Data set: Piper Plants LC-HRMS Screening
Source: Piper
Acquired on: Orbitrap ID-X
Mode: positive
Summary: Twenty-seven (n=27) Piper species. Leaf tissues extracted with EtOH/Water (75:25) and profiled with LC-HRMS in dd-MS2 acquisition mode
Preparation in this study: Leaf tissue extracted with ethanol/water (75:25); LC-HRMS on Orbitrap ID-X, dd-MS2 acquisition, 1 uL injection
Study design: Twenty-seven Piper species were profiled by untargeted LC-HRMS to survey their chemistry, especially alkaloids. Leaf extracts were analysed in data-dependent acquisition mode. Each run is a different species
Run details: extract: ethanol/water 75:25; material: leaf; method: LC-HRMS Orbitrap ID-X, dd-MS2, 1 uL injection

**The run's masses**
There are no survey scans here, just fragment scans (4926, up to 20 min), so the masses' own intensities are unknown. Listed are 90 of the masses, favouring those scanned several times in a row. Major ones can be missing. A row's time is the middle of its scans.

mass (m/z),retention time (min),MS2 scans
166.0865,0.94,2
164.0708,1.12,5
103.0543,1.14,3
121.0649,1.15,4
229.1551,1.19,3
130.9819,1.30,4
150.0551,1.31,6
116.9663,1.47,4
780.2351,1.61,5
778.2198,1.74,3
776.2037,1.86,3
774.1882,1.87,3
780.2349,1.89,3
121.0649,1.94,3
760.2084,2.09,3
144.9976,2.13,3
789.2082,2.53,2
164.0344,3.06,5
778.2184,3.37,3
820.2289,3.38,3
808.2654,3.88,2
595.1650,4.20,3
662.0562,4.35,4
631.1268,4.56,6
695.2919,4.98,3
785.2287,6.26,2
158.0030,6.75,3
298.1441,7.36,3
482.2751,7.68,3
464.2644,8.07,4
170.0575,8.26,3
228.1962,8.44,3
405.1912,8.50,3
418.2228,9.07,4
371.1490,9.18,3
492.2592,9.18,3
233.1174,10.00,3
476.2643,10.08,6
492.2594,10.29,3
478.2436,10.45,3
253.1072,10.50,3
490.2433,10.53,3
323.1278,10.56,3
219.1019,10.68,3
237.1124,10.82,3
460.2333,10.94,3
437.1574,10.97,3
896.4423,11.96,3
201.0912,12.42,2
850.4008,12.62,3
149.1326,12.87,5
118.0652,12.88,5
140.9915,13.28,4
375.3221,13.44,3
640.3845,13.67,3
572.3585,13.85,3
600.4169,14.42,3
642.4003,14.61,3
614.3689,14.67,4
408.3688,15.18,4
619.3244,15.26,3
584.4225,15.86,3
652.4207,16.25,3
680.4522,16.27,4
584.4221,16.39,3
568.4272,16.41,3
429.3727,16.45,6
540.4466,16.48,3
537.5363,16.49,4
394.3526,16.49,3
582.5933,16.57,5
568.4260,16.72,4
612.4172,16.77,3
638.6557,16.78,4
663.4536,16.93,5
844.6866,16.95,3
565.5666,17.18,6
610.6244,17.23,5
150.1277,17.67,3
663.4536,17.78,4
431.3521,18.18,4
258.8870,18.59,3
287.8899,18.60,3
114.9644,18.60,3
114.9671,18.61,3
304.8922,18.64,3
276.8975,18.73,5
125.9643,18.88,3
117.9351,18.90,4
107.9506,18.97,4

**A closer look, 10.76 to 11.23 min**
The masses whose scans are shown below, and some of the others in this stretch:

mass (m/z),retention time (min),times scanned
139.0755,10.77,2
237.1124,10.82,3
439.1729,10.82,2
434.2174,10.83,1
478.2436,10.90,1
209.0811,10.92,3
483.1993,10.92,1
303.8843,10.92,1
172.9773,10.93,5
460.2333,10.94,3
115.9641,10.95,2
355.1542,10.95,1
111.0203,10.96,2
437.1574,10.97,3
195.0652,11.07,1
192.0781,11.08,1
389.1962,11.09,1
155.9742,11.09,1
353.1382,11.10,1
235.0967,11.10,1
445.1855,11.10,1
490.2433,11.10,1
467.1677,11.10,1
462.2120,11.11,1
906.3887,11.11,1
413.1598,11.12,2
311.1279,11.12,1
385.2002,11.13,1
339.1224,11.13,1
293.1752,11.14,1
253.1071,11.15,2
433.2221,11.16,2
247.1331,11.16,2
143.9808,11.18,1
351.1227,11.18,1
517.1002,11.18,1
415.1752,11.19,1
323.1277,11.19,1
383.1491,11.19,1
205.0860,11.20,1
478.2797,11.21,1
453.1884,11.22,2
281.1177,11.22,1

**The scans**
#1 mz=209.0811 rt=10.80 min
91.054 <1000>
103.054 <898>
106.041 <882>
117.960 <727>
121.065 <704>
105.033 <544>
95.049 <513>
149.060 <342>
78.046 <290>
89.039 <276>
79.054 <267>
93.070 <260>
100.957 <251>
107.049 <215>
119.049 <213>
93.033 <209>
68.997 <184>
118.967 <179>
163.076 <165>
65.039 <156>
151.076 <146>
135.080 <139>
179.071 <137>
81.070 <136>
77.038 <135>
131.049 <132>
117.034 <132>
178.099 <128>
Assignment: Assigned product ions: 121.065 C8H9O+, 105.033 C7H5O+, 103.054 C8H7+, 91.054 C7H7+. The ion is C11H13O4+. (p = 1.00)

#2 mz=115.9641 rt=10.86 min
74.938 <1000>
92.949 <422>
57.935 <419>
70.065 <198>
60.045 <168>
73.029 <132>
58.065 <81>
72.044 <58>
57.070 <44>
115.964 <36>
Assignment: Probably not a sample metabolite as such: nickel adduct ion, NiC2H4NO+. (p = 0.86)

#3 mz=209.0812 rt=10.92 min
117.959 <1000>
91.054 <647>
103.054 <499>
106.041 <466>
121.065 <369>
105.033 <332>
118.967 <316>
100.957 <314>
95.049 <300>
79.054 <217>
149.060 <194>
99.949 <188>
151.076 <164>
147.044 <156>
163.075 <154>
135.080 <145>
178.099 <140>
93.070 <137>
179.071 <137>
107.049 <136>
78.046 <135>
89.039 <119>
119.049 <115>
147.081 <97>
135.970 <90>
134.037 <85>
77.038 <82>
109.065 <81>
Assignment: Precursor loses CH2O to 179.071, CH2O2 to 163.075, C2H4O2 to 149.060, C2H2O3 to 135.080. Ion C11H13O4+, likely [M+H]+ of C11H12O4; structure open. (p = 0.77)

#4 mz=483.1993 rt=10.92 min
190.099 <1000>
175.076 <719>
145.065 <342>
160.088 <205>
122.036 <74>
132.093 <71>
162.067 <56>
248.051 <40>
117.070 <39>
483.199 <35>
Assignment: Ion C25H32NaO8+, likely [M+Na]+ of C25H32O8; structure open. Another ion of the same compound would help confirm this. (p = 0.76)

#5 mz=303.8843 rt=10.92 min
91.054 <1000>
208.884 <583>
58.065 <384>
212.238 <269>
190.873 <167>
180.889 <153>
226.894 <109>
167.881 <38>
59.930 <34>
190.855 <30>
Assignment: Likely inorganic or metal-containing ion. This scan alone may not settle the call. (p = 0.78)

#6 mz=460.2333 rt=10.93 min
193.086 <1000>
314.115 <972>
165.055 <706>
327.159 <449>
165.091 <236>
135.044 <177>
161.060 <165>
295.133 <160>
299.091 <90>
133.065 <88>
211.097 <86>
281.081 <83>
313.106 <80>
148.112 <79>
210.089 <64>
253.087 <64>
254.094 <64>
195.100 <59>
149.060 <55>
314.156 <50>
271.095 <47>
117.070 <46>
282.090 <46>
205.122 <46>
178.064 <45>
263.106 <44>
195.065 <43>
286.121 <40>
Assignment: Ion formula probably C25H34NO7+. (p = 0.83)

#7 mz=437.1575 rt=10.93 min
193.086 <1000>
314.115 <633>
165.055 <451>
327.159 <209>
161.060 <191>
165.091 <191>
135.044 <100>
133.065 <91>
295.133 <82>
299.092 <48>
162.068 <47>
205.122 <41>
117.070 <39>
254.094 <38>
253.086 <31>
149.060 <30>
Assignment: Ion C23H26NaO7+, likely [M+Na]+ of C23H26O7; structure open. (p = 0.94). Class: Benzene and substituted derivatives.
Possible structures for C23H26O7 [M+Na]+ (probability):
C=CCc1cc(OC)c(OC(C)C(OC(C)=O)c2ccc3c(c2)OCO3)c(OC)c1, p=0.50
something else, p=0.50

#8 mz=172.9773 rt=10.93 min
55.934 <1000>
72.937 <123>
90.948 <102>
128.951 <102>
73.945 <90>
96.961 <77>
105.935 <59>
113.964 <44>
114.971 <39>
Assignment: Likely inorganic or metal-containing ion. (p = 0.80)

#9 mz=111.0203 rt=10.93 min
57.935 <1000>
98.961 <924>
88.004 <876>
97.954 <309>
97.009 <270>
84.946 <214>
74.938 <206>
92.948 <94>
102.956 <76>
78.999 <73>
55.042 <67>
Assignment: Likely inorganic or metal-containing ion. (p = 0.80)

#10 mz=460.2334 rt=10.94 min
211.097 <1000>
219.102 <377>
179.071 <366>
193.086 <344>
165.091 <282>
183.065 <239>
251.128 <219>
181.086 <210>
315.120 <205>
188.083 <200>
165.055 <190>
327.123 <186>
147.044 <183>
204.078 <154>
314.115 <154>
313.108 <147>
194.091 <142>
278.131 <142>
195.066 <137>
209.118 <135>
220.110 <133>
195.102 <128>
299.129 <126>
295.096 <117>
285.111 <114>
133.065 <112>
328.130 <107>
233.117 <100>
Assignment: Ion formula probably C25H34NO7+. (p = 0.78)

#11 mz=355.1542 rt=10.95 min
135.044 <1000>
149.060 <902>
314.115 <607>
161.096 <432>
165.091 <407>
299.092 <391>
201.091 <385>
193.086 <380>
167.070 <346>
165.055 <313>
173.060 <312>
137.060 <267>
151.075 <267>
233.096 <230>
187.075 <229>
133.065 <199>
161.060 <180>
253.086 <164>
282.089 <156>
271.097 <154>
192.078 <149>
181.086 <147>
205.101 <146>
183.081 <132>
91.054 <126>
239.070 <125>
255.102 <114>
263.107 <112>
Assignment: Fragment formulas: 161.096 C11H13O+, 149.060 C9H9O2+, 135.044 C8H7O2+. The ion is C21H23O5+. (p = 1.00)

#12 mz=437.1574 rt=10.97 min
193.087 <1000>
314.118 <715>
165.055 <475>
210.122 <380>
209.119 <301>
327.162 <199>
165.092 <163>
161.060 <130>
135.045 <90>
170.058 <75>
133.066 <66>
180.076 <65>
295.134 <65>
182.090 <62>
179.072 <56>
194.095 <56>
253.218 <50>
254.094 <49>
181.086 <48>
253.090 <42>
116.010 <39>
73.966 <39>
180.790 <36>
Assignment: Ion formula probably C23H26NaO7+. Another ion of the same compound would help confirm this.

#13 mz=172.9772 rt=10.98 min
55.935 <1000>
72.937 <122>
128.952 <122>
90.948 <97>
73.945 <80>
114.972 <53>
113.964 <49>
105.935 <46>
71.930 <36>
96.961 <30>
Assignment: Likely inorganic or metal-containing ion. (p = 0.80)

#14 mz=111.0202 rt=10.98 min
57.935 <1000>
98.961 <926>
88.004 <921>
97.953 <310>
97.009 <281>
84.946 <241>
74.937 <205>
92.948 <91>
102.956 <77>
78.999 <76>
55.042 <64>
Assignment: Likely inorganic or metal-containing ion. (p = 0.80)

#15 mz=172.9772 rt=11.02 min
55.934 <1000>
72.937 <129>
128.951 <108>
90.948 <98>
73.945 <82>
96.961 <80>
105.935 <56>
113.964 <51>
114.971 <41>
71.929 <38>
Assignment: Likely inorganic or metal-containing ion. (p = 0.80)

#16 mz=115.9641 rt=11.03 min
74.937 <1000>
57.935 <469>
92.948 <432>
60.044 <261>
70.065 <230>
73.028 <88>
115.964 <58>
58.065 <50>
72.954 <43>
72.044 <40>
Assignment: Probably not a sample metabolite as such: nickel adduct ion, NiC2H4NO+. (p = 0.86)

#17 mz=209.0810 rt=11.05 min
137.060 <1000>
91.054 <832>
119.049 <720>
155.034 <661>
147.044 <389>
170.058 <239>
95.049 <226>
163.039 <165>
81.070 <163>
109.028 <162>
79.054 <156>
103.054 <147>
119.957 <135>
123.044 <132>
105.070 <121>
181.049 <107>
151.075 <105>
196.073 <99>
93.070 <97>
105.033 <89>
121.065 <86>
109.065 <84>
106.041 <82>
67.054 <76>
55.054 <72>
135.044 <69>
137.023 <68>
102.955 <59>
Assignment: Fragment formulas: 155.034 C7H7O4+, 137.060 C8H9O2+, 119.049 C8H7O+, 91.054 C7H7+. The ion is C11H13O4+. (p = 0.99)

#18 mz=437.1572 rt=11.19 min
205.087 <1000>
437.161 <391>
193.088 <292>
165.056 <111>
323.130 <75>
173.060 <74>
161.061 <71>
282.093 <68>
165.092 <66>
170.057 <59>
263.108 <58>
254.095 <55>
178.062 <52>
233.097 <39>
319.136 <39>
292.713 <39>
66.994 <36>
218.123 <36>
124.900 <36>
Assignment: Ion formula probably C23H26NaO7+. Another ion of the same compound would help confirm this.

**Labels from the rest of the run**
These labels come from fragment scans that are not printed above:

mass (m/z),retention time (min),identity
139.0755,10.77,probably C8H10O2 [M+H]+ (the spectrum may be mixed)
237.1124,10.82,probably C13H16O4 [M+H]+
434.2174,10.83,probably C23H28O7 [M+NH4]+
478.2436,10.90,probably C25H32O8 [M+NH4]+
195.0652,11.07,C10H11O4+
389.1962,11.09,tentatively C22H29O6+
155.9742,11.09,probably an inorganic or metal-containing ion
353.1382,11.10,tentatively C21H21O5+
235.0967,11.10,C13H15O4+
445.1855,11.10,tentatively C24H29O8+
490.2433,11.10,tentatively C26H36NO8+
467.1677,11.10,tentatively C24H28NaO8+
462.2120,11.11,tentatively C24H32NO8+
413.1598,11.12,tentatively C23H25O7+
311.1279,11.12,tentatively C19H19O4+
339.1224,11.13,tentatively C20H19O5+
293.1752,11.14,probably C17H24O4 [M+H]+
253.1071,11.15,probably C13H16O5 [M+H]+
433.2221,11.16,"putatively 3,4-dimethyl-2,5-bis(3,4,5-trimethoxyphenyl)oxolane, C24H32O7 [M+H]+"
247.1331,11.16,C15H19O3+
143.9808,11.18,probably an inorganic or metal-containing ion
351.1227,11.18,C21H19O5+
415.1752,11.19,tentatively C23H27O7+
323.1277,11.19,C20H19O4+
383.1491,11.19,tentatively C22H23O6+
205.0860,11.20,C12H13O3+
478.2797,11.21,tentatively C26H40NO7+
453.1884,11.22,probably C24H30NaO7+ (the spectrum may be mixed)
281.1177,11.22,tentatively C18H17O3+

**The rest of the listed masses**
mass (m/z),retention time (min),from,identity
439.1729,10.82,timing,probably [M+Na]+ of the molecule that gives 434.2174 (C23H28O7)
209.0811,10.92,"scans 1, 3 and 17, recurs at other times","probably C11H12O4 [M+H]+ (perhaps background, or a peak's tail)"
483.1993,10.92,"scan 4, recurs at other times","probably C25H32O8 [M+Na]+ (perhaps background, or a peak's tail)"
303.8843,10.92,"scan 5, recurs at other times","probably an inorganic or metal-containing ion (perhaps background, or a peak's tail)"
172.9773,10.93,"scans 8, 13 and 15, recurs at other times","probably an inorganic or metal-containing ion (perhaps background, or a peak's tail)"
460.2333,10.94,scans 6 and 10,tentatively C25H34NO7+
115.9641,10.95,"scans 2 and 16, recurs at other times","probably a nickel adduct ion (perhaps background, or a peak's tail)"
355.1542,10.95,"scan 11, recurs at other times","C21H23O5+ (perhaps background, or a peak's tail)"
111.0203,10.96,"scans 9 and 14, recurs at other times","probably an inorganic or metal-containing ion (perhaps background, or a peak's tail)"
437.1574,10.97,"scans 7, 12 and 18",probably C23H26O7 [M+Na]+
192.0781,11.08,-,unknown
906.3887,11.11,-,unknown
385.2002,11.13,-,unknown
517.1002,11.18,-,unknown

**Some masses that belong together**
- At 10.83 min, 2 masses probably come from one molecule, C23H28O7: 434.2174 [M+NH4]+ and 439.1729 [M+Na]+.